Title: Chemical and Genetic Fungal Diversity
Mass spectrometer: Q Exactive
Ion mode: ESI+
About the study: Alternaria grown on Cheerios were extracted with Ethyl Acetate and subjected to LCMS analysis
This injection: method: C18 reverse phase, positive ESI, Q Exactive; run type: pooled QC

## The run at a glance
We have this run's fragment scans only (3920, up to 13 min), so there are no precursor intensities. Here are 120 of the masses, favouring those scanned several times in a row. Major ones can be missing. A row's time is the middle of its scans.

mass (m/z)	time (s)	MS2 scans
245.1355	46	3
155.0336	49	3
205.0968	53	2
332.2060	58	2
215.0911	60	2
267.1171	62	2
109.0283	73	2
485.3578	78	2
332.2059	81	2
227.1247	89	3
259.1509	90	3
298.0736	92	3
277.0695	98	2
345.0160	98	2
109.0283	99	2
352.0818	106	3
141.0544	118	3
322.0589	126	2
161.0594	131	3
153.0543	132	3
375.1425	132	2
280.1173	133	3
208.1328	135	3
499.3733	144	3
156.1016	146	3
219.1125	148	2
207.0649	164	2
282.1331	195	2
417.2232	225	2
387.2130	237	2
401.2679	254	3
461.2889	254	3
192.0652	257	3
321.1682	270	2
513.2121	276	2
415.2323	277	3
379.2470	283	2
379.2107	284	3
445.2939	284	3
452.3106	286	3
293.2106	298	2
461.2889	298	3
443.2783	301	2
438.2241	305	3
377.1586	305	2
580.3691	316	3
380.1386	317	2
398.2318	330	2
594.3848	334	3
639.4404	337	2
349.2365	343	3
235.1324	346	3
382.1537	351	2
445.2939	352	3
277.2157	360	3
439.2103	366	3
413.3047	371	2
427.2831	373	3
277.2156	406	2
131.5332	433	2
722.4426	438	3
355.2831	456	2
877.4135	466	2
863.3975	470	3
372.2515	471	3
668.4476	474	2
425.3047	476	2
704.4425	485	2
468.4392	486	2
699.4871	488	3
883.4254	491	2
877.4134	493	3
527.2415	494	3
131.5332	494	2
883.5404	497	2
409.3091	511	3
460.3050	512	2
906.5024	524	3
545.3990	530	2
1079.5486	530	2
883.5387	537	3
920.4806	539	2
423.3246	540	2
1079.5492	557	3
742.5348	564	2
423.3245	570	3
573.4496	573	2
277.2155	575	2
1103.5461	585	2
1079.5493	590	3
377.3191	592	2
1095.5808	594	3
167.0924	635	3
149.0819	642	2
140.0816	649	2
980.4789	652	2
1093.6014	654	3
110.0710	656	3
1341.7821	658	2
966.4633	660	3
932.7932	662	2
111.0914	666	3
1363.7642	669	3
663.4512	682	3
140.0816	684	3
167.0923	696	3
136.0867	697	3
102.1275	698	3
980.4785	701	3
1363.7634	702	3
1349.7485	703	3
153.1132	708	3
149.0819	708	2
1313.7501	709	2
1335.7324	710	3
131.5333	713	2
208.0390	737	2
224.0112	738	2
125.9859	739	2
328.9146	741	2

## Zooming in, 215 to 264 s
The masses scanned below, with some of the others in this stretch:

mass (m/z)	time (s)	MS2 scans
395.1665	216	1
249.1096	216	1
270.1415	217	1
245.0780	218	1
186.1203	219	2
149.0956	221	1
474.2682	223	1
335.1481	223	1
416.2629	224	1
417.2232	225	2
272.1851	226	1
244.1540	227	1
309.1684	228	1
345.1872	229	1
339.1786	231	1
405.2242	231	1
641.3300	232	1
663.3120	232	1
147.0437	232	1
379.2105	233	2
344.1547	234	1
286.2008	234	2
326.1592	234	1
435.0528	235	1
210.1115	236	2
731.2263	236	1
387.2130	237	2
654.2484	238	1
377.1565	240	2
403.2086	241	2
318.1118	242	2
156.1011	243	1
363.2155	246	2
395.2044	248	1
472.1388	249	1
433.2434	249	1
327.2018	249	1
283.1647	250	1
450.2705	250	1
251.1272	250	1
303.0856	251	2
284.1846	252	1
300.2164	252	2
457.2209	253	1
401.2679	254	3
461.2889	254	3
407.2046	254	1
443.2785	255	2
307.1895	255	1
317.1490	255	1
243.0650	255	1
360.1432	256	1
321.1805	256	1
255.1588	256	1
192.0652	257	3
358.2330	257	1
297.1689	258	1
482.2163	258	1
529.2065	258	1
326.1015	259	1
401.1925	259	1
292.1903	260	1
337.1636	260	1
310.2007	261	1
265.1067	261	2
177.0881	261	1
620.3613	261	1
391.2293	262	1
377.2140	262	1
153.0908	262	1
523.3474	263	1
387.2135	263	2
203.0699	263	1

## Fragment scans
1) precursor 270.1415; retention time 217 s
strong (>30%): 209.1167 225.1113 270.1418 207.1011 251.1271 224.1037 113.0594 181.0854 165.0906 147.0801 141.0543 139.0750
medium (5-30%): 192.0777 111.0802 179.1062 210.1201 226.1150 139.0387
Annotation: Small ions: 113.0594 C6H9O2+, 111.0802 C7H11O+.

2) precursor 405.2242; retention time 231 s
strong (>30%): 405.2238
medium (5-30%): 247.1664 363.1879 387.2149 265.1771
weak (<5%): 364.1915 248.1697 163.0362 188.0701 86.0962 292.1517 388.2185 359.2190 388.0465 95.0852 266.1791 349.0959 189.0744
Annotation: Ion C21H34NaO6+, likely [M+Na]+ of C21H34O6; structure open. Confidence 0.96.
Peak assignments:
  163.0362 = C7H8NaO3+
  247.1664 = C14H24NaO2+
  265.1771 = C14H26NaO3+
  387.2149 = C21H32NaO5+ (loss of H2O)
  405.2238 = C21H34NaO6+ (precursor)
Ranked candidates for C21H34O6 [M+Na]+:
  0.06 BCA 6, CC(CCC(O)C(C)(C)O)C1=CCC(C)(O)C1CC1=C(O)C(O)CCC1=O
  0.04 Bicycloalternarene B, CC(=CCCC(C)(O)C1CC2=C(CCC(O)C2=O)O1)CCC(O)C(C)(C)O
  0.03 Bicycloalternarene A, CC(C)=CCCC(C)(O)C(O)CCC(C)(O)C1CC2=C(CCC(O)C2=O)O1
  0.87 other

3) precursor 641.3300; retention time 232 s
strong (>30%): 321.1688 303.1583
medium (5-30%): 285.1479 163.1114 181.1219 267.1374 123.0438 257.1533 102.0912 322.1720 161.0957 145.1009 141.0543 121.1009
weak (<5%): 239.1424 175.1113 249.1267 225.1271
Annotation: The ion is C36H49O10+. Confidence 0.93.
Peak assignments:
  121.1009 = C9H13+
  123.0438 = C7H7O2+
  141.0543 = C7H9O3+
  145.1009 = C11H13+
  161.0957 = C11H13O+
  163.1114 = C11H15O+
  175.1113 = C12H15O+
  181.1219 = C11H17O2+
  239.1424 = C17H19O+
  249.1267 = C18H17O+
  257.1533 = C17H21O2+
  267.1374 = C18H19O2+
  285.1479 = C18H21O3+
  303.1583 = C18H23O4+
  321.1688 = C18H25O5+

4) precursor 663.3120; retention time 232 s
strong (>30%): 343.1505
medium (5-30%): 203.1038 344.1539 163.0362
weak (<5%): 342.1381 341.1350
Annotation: The ion is C36H48NaO10+. Confidence 0.92.
Peak assignments:
  163.0362 = C7H8NaO3+
  203.1038 = C11H16NaO2+
  341.1350 = C18H22NaO5+
  343.1505 = C18H24NaO5+

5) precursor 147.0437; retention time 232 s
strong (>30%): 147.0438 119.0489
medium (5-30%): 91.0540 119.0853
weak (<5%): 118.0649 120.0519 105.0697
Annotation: The ion is C9H7O2+. Confidence 1.00.
Peak assignments:
  91.0540 = C7H7+ (loss of C2O2)
  119.0489 = C8H7O+ (loss of CO)
  147.0438 = C9H7O2+ (precursor)

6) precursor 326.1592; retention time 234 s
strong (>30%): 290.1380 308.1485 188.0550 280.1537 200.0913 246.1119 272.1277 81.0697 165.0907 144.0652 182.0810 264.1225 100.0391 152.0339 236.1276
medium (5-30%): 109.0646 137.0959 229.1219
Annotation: Ion C16H24NO6+, likely [M+H]+ of C16H23NO6; structure open. Confidence 0.98.
Peak assignments:
  81.0697 = C6H9+
  100.0391 = C4H6NO2+
  109.0646 = C7H9O+
  137.0959 = C9H13O+
  144.0652 = C6H10NO3+
  152.0339 = C7H6NO3+
  165.0907 = C10H13O2+
  182.0810 = C9H12NO3+
  188.0550 = C7H10NO5+
  200.0913 = C9H14NO4+
  229.1219 = C15H17O2+
  236.1276 = C13H18NO3+ (loss of C3H6O3)
  246.1119 = C14H16NO3+
  264.1225 = C14H18NO4+ (loss of C2H6O2)
  272.1277 = C16H18NO3+ (loss of 3 H2O)
  280.1537 = C15H22NO4+ (loss of CH2O2)
  290.1380 = C16H20NO4+ (loss of 2 H2O)
  308.1485 = C16H22NO5+ (loss of H2O)

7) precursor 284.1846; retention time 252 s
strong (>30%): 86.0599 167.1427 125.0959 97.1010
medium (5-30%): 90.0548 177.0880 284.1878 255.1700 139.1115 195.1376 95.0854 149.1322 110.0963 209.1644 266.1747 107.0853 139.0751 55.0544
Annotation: Best ion formula, uncertain: C15H26NO4+. Confidence 0.77.
Peak assignments:
  55.0544 = C4H7+
  86.0599 = C4H8NO+
  90.0548 = C3H8NO2+
  95.0854 = C7H11+
  97.1010 = C7H13+
  107.0853 = C8H11+
  110.0963 = C7H12N+
  125.0959 = C8H13O+
  139.0751 = C8H11O2+
  139.1115 = C9H15O+
  149.1322 = C11H17+
  167.1427 = C11H19O+
  195.1376 = C12H19O2+ (loss of C3H7NO2)
  266.1747 = C15H24NO3+ (loss of H2O)
  284.1878 = C15H26NO4+ (precursor)

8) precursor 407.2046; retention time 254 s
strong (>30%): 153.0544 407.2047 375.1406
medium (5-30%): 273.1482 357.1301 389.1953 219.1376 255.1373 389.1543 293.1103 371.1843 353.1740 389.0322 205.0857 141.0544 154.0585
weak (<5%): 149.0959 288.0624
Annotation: Ion C22H31O7+, likely [M+H]+ of C22H30O7; structure open. Confidence 0.97.
Peak assignments:
  141.0544 = C7H9O3+
  149.0959 = C10H13O+
  153.0544 = C8H9O3+
  205.0857 = C12H13O3+
  219.1376 = C14H19O2+
  255.1373 = C17H19O2+
  273.1482 = C17H21O3+
  353.1740 = C22H25O4+ (loss of 3 H2O)
  371.1843 = C22H27O5+ (loss of 2 H2O)
  389.1953 = C22H29O6+ (loss of H2O)
  407.2047 = C22H31O7+ (precursor)

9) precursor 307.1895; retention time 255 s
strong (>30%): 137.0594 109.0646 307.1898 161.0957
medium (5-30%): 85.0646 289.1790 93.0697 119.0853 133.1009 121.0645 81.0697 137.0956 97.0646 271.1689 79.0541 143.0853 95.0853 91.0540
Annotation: The ion is C18H27O4+. Confidence 0.99.
Peak assignments:
  79.0541 = C6H7+
  81.0697 = C6H9+
  85.0646 = C5H9O+
  91.0540 = C7H7+
  93.0697 = C7H9+
  95.0853 = C7H11+
  97.0646 = C6H9O+
  109.0646 = C7H9O+
  119.0853 = C9H11+
  121.0645 = C8H9O+
  133.1009 = C10H13+
  137.0594 = C8H9O2+
  137.0956 = C9H13O+
  143.0853 = C11H11+
  161.0957 = C11H13O+
  271.1689 = C18H23O2+ (loss of 2 H2O)
  289.1790 = C18H25O3+ (loss of H2O)
  307.1898 = C18H27O4+ (precursor)

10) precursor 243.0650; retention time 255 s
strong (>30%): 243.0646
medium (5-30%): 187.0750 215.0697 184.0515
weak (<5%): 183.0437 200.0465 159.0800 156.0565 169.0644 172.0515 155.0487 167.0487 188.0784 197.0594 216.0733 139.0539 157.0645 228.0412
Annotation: The ion is C14H11O4+. May be an in-source fragment. Confidence 1.00.
Peak assignments:
  139.0539 = C11H7+
  155.0487 = C11H7O+ (loss of C3H4O3)
  157.0645 = C11H9O+ (loss of C3H2O3)
  159.0800 = C11H11O+ (loss of C3O3)
  167.0487 = C12H7O+ (loss of C2H4O3)
  169.0644 = C12H9O+ (loss of C2H2O3)
  183.0437 = C12H7O2+ (loss of C2H4O2)
  184.0515 = C12H8O2+•
  187.0750 = C12H11O2+ (loss of C2O2)
  197.0594 = C13H9O2+ (loss of CH2O2)
  200.0465 = C12H8O3+•
  215.0697 = C13H11O3+ (loss of CO)
  243.0646 = C14H11O4+ (precursor)

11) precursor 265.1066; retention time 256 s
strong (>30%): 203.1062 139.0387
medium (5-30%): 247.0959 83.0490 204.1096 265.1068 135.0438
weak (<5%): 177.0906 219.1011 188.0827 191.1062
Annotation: The ion is C14H17O5+. Confidence 1.00.
Peak assignments:
  83.0490 = C5H7O+
  135.0438 = C8H7O2+
  139.0387 = C7H7O3+
  177.0906 = C11H13O2+ (loss of C3H4O3)
  203.1062 = C13H15O2+ (loss of CH2O3)
  247.0959 = C14H15O4+ (loss of H2O)
  265.1068 = C14H17O5+ (precursor)

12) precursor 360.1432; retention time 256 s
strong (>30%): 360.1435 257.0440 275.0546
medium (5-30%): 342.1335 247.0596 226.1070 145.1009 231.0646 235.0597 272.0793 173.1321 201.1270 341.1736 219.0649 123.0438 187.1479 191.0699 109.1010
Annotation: Ion C19H22NO6+, likely [M+H]+ of C19H21NO6; structure open. Confidence 0.92.
Peak assignments:
  109.1010 = C8H13+
  123.0438 = C7H7O2+
  145.1009 = C11H13+
  173.1321 = C13H17+
  187.1479 = C14H19+
  191.0699 = C11H11O3+
  201.1270 = C14H17O+
  219.0649 = C12H11O4+
  226.1070 = C11H16NO4+
  231.0646 = C13H11O4+
  235.0597 = C12H11O5+
  247.0596 = C13H11O5+
  257.0440 = C14H9O5+
  275.0546 = C14H11O6+ (loss of C5H11N)
  342.1335 = C19H20NO5+ (loss of H2O)
  360.1435 = C19H22NO6+ (precursor)

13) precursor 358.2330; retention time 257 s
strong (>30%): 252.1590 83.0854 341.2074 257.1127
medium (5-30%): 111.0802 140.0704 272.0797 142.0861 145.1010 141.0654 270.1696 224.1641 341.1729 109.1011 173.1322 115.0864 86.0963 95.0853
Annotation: The ion is C17H32N3O5+. Confidence 0.93.
Peak assignments:
  83.0854 = C6H11+
  86.0963 = C5H12N+
  95.0853 = C7H11+
  109.1011 = C8H13+
  111.0802 = C7H11O+
  115.0864 = C5H11N2O+
  140.0704 = C7H10NO2+
  141.0654 = C6H9N2O2+
  142.0861 = C7H12NO2+
  145.1010 = C11H13+
  173.1322 = C13H17+
  224.1641 = C13H22NO2+
  252.1590 = C14H22NO3+
  257.1127 = C11H17N2O5+
  270.1696 = C14H24NO4+ (loss of C3H8N2O)
  341.2074 = C17H29N2O5+ (loss of NH3)

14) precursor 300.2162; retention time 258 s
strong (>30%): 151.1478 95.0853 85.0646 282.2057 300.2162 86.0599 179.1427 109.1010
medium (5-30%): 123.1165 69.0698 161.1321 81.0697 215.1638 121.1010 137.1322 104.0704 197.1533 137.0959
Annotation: The ion is C16H30NO4+. Confidence 0.99.
Peak assignments:
  69.0698 = C5H9+
  81.0697 = C6H9+
  85.0646 = C5H9O+
  86.0599 = C4H8NO+
  95.0853 = C7H11+
  104.0704 = C4H10NO2+
  109.1010 = C8H13+
  121.1010 = C9H13+
  123.1165 = C9H15+
  137.0959 = C9H13O+
  137.1322 = C10H17+
  151.1478 = C11H19+
  161.1321 = C12H17+
  179.1427 = C12H19O+
  197.1533 = C12H21O2+
  215.1638 = C12H23O3+ (loss of C4H7NO)
  282.2057 = C16H28NO3+ (loss of H2O)
  300.2162 = C16H30NO4+ (precursor)

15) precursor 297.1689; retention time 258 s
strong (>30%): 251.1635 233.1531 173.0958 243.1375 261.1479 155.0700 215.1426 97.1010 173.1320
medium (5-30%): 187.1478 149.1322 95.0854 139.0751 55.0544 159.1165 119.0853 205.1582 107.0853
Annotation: The ion is C16H25O5+. Confidence 0.99.
Peak assignments:
  55.0544 = C4H7+
  95.0854 = C7H11+
  97.1010 = C7H13+
  107.0853 = C8H11+
  119.0853 = C9H11+
  139.0751 = C8H11O2+
  149.1322 = C11H17+
  155.0700 = C8H11O3+
  159.1165 = C12H15+
  173.1320 = C13H17+
  187.1478 = C14H19+
  205.1582 = C14H21O+ (loss of C2H4O4)
  215.1426 = C15H19O+
  233.1531 = C15H21O2+ (loss of CH2O2 + H2O)
  243.1375 = C16H19O2+ (loss of 3 H2O)
  251.1635 = C15H23O3+ (loss of CH2O2)
  261.1479 = C16H21O3+ (loss of 2 H2O)

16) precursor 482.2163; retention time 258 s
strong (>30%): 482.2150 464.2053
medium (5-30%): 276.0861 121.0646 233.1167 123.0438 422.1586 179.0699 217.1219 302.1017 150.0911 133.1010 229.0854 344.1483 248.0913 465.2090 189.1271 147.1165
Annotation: Best ion formula, uncertain: C27H32NO7+. Confidence 0.87.
Peak assignments:
  121.0646 = C8H9O+
  123.0438 = C7H7O2+
  133.1010 = C10H13+
  147.1165 = C11H15+
  150.0911 = C9H12NO+
  179.0699 = C10H11O3+
  189.1271 = C13H17O+
  217.1219 = C14H17O2+
  229.0854 = C14H13O3+
  233.1167 = C14H17O3+
  248.0913 = C13H14NO4+
  276.0861 = C14H14NO5+
  302.1017 = C16H16NO5+
  344.1483 = C19H22NO5+
  422.1586 = C24H24NO6+ (loss of C3H8O)
  464.2053 = C27H30NO6+ (loss of H2O)
  482.2150 = C27H32NO7+ (precursor)

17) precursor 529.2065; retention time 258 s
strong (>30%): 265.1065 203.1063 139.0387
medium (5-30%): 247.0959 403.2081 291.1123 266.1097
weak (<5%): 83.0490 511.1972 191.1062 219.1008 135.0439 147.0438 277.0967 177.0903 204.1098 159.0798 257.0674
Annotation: The ion is C28H33O10+. Confidence 0.99.
Peak assignments:
  83.0490 = C5H7O+
  139.0387 = C7H7O3+
  203.1063 = C13H15O2+
  247.0959 = C14H15O4+
  265.1065 = C14H17O5+
  511.1972 = C28H31O9+ (loss of H2O)

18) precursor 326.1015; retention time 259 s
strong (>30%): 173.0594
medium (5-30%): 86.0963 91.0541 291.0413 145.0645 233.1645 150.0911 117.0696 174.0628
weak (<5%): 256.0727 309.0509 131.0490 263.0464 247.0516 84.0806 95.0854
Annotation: The ion is C18H16NO5+. Confidence 1.00. Class: Benzene and substituted derivatives.
Peak assignments:
  91.0541 = C7H7+
  117.0696 = C9H9+
  145.0645 = C10H9O+
  173.0594 = C11H9O2+

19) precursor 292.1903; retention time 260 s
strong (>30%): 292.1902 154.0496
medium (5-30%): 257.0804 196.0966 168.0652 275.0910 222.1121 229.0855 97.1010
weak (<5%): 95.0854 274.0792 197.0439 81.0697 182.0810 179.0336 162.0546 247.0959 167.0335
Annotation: Ion C17H26NO3+, likely [M+H]+ of C17H25NO3; structure open. Confidence 0.91.
Peak assignments:
  81.0697 = C6H9+
  95.0854 = C7H11+
  97.1010 = C7H13+
  154.0496 = C7H8NO3+
  162.0546 = C9H8NO2+
  168.0652 = C8H10NO3+
  182.0810 = C9H12NO3+
  196.0966 = C10H14NO3+ (loss of C7H12)
  222.1121 = C12H16NO3+ (loss of C5H10)
  292.1902 = C17H26NO3+ (precursor)

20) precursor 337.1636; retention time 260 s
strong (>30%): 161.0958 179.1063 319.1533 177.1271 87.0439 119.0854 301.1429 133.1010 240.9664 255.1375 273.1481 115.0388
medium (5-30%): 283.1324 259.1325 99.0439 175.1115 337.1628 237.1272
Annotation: Ion C18H25O6+, likely [M+H]+ of C18H24O6; structure open. Confidence 0.76.
Peak assignments:
  87.0439 = C4H7O2+
  99.0439 = C5H7O2+
  115.0388 = C5H7O3+
  119.0854 = C9H11+
  133.1010 = C10H13+
  161.0958 = C11H13O+
  175.1115 = C12H15O+
  177.1271 = C12H17O+
  179.1063 = C11H15O2+
  237.1272 = C17H17O+
  255.1375 = C17H19O2+
  259.1325 = C16H19O3+ (loss of C2H6O3)
  273.1481 = C17H21O3+ (loss of CH2O2 + H2O)
  283.1324 = C18H19O3+ (loss of 3 H2O)
  301.1429 = C18H21O4+ (loss of 2 H2O)
  319.1533 = C18H23O5+ (loss of H2O)
  337.1628 = C18H25O6+ (precursor)
Ranked candidates for C18H24O6 [M+H]+:
  0.05 Dihydrotetrodecamycin, CC1OC(=O)C2=C1OC1C(O)C3(O)CCCCC3C(C)(C2=O)C1C
  0.03 CC(CCC(=O)O)C1=CCC2(C)OC3=C(CC12)C(=O)C(O)CC3O (in silico)
  0.92 other

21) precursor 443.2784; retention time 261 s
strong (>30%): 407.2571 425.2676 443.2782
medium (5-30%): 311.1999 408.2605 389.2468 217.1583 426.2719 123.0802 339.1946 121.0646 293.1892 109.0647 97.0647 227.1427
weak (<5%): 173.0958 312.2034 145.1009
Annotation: The ion is C27H39O5+. Confidence 1.00.
Peak assignments:
  97.0647 = C6H9O+
  109.0647 = C7H9O+
  121.0646 = C8H9O+
  123.0802 = C8H11O+
  145.1009 = C11H13+
  173.0958 = C12H13O+
  217.1583 = C15H21O+
  227.1427 = C16H19O+
  293.1892 = C21H25O+
  311.1999 = C21H27O2+
  339.1946 = C22H27O3+
  389.2468 = C27H33O2+ (loss of 3 H2O)
  407.2571 = C27H35O3+ (loss of 2 H2O)
  425.2676 = C27H37O4+ (loss of H2O)
  443.2782 = C27H39O5+ (precursor)

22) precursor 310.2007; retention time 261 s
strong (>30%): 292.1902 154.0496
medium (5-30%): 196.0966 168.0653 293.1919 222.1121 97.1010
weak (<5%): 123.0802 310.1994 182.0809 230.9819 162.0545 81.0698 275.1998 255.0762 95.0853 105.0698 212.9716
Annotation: Ion C17H28NO4+, likely [M+H]+ of C17H27NO4; structure open. Confidence 0.98.
Peak assignments:
  97.1010 = C7H13+
  154.0496 = C7H8NO3+
  168.0653 = C8H10NO3+
  196.0966 = C10H14NO3+
  222.1121 = C12H16NO3+ (loss of C5H12O)
  292.1902 = C17H26NO3+ (loss of H2O)
  310.1994 = C17H28NO4+ (precursor)
Ranked candidates for C17H27NO4 [M+H]+:
  0.49 COn1ccc(O)c(C2C(C)CC(C)CC(C)(O)C2C)c1=O
  0.03 CCC1C(c2c(O)ccn(O)c2=O)C(C)CC(C)CC1(C)O (in silico)
  0.48 other

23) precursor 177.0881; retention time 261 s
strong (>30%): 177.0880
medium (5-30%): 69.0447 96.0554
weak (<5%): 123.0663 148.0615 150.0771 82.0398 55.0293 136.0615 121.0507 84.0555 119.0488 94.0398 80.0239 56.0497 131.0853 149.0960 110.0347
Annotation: The ion is C7H9N6+. Confidence 0.99.
Peak assignments:
  55.0293 = C2H3N2+
  56.0497 = C3H6N+
  69.0447 = C3H5N2+
  80.0239 = C3H2N3+ (loss of C4H7N3)
  82.0398 = C3H4N3+ (loss of C4H5N3)
  84.0555 = C3H6N3+ (loss of C4H3N3)
  94.0398 = C4H4N3+ (loss of C3H5N3)
  96.0554 = C4H6N3+ (loss of C3H3N3)
  121.0507 = C5H5N4+ (loss of C2H4N2)
  123.0663 = C5H7N4+ (loss of C2H2N2)
  136.0615 = C5H6N5+ (loss of C2H3N)
  148.0615 = C6H6N5+ (loss of CH3N)
  150.0771 = C6H8N5+ (loss of HCN)
  177.0880 = C7H9N6+ (precursor)

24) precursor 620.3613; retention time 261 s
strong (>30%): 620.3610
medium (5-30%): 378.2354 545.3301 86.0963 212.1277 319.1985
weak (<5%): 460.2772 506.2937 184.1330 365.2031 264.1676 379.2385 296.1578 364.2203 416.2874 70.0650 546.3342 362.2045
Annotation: Ion C29H51N5NaO8+, likely [M+Na]+ of C29H51N5O8; structure open. Confidence 0.94. Class: Carboxylic acids and derivatives.
Peak assignments:
  70.0650 = C4H8N+
  86.0963 = C5H12N+
  184.1330 = C10H18NO2+
  212.1277 = C11H18NO3+
  264.1676 = C12H23N3NaO2+
  296.1578 = C12H23N3NaO4+
  319.1985 = C16H28N2NaO3+
  362.2045 = C17H29N3NaO4+
  364.2203 = C17H31N3NaO4+
  506.2937 = C23H41N5NaO6+
  545.3301 = C27H46N4NaO6+ (loss of C2H5NO2)
  620.3610 = C29H51N5NaO8+ (precursor)

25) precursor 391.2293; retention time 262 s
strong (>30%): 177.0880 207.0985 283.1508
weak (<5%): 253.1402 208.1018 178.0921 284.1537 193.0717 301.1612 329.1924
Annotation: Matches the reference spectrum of Hexa(methoxymethyl)melamine. Formula C15H30N6O6, ion [M+H]+, structure COCN(COC)c1nc(N(COC)COC)nc(N(COC)COC)n1. A positional isomer or stereoisomer could give the same spectrum. Class: Organic nitrogen compounds > Organonitrogen compounds.
Peak assignments:
  177.0880 = C7H9N6+
  207.0985 = C8H11N6O+
  301.1612 = C11H21N6O4+ (loss of C4H10O2)
  329.1924 = C13H25N6O4+ (loss of C2H6O2)

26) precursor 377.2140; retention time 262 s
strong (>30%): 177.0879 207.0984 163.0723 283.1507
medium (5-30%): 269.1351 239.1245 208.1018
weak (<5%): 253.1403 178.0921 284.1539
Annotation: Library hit: n1c(N(CO)COC)nc(N(COC)COC)nc1N(COC)COC; C14H28N6O6; [M+H]+. Regioisomers cannot be ruled out by MS2.
Peak assignments:
  163.0723 = C6H7N6+
  177.0879 = C7H9N6+
  207.0984 = C8H11N6O+
  283.1507 = C11H19N6O3+

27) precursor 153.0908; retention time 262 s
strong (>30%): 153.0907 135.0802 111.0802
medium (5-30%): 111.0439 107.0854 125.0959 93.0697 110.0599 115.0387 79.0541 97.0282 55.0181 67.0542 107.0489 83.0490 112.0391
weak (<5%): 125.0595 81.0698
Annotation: The ion is C9H13O2+. May be an in-source fragment. Confidence 1.00.
Peak assignments:
  55.0181 = C3H3O+ (loss of C6H10O)
  67.0542 = C5H7+ (loss of C4H6O2)
  79.0541 = C6H7+ (loss of C3H6O2)
  81.0698 = C6H9+ (loss of C3H4O2)
  83.0490 = C5H7O+ (loss of C4H6O)
  93.0697 = C7H9+ (loss of C2H4O2)
  97.0282 = C5H5O2+ (loss of C4H8)
  107.0489 = C7H7O+ (loss of C2H6O)
  107.0854 = C8H11+ (loss of CH2O2)
  111.0439 = C6H7O2+ (loss of C3H6)
  111.0802 = C7H11O+ (loss of C2H2O)
  125.0595 = C7H9O2+ (loss of C2H4)
  125.0959 = C8H13O+ (loss of CO)
  135.0802 = C9H11O+ (loss of H2O)
  153.0907 = C9H13O2+ (precursor)

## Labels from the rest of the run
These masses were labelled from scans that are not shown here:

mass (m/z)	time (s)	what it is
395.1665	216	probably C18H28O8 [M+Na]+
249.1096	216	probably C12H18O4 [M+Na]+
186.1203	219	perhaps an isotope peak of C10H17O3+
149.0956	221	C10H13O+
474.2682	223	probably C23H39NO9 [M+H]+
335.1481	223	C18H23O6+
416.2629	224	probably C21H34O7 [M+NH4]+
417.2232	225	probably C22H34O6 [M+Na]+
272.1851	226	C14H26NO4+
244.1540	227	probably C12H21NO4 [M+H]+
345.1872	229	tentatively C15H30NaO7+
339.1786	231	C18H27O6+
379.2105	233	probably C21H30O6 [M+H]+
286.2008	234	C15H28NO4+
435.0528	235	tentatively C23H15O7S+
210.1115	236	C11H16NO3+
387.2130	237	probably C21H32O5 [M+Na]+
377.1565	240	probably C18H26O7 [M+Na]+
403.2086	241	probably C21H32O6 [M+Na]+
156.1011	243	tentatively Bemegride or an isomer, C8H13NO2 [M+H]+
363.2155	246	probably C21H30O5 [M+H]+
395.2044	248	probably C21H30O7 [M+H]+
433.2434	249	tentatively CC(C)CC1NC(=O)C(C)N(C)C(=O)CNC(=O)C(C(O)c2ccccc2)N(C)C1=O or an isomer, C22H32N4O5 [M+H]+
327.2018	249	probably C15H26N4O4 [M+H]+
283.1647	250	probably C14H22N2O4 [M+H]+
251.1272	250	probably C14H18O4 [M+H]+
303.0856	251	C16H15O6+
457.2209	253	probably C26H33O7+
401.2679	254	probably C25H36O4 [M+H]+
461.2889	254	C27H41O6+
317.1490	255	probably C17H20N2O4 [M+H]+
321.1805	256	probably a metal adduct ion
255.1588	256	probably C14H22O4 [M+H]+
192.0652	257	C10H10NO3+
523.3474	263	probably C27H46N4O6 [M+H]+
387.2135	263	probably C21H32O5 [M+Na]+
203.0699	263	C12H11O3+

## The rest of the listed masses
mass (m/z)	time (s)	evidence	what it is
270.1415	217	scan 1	unknown
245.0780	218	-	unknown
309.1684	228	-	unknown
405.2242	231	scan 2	probably C21H34O6 [M+Na]+
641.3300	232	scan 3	C36H49O10+
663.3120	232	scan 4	C36H48NaO10+
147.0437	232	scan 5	C9H7O2+
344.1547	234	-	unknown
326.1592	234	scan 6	probably C16H23NO6 [M+H]+
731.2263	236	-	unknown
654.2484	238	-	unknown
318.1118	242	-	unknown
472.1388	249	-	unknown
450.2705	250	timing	probably [M+NH4]+ of the molecule that gives 433.2434 (C22H32N4O5)
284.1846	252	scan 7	tentatively C15H26NO4+
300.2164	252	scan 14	C16H30NO4+
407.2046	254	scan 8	probably C22H30O7 [M+H]+
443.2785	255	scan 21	C27H39O5+
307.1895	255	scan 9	C18H27O4+
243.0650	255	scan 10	C14H11O4+
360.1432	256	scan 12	probably C19H21NO6 [M+H]+
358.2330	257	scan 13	C17H32N3O5+
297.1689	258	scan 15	C16H25O5+
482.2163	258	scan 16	tentatively C27H32NO7+
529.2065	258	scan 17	C28H33O10+
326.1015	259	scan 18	C18H16NO5+
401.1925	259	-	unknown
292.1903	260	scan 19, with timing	probably [M+H-H2O]+ of the molecule that gives 310.2007 (C17H27NO4)
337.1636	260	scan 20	probably C18H24O6 [M+H]+
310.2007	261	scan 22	probably C17H27NO4 [M+H]+
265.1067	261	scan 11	C14H17O5+
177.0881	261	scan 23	C7H9N6+
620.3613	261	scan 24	probably C29H51N5O8 [M+Na]+
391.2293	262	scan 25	putatively Hexa(methoxymethyl)melamine, C15H30N6O6 [M+H]+, usually a lab contaminant
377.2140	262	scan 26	putatively COCN(CO)c1nc(N(COC)COC)nc(N(COC)COC)n1, C14H28N6O6 [M+H]+, usually a lab contaminant
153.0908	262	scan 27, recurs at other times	C9H13O2+ (perhaps background, or a peak's tail)

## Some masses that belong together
- At 249 s, 2 masses probably come from one molecule, tentatively CC(C)CC1NC(=O)C(C)N(C)C(=O)CNC(=O)C(C(O)c2ccccc2)N(C)C1=O or an isomer (C22H32N4O5): 433.2434 [M+H]+ and 450.2705 [M+NH4]+.
- At 261 s, 2 masses probably come from one molecule, C17H27NO4: 310.2007 [M+H]+ and 292.1903 [M+H-H2O]+.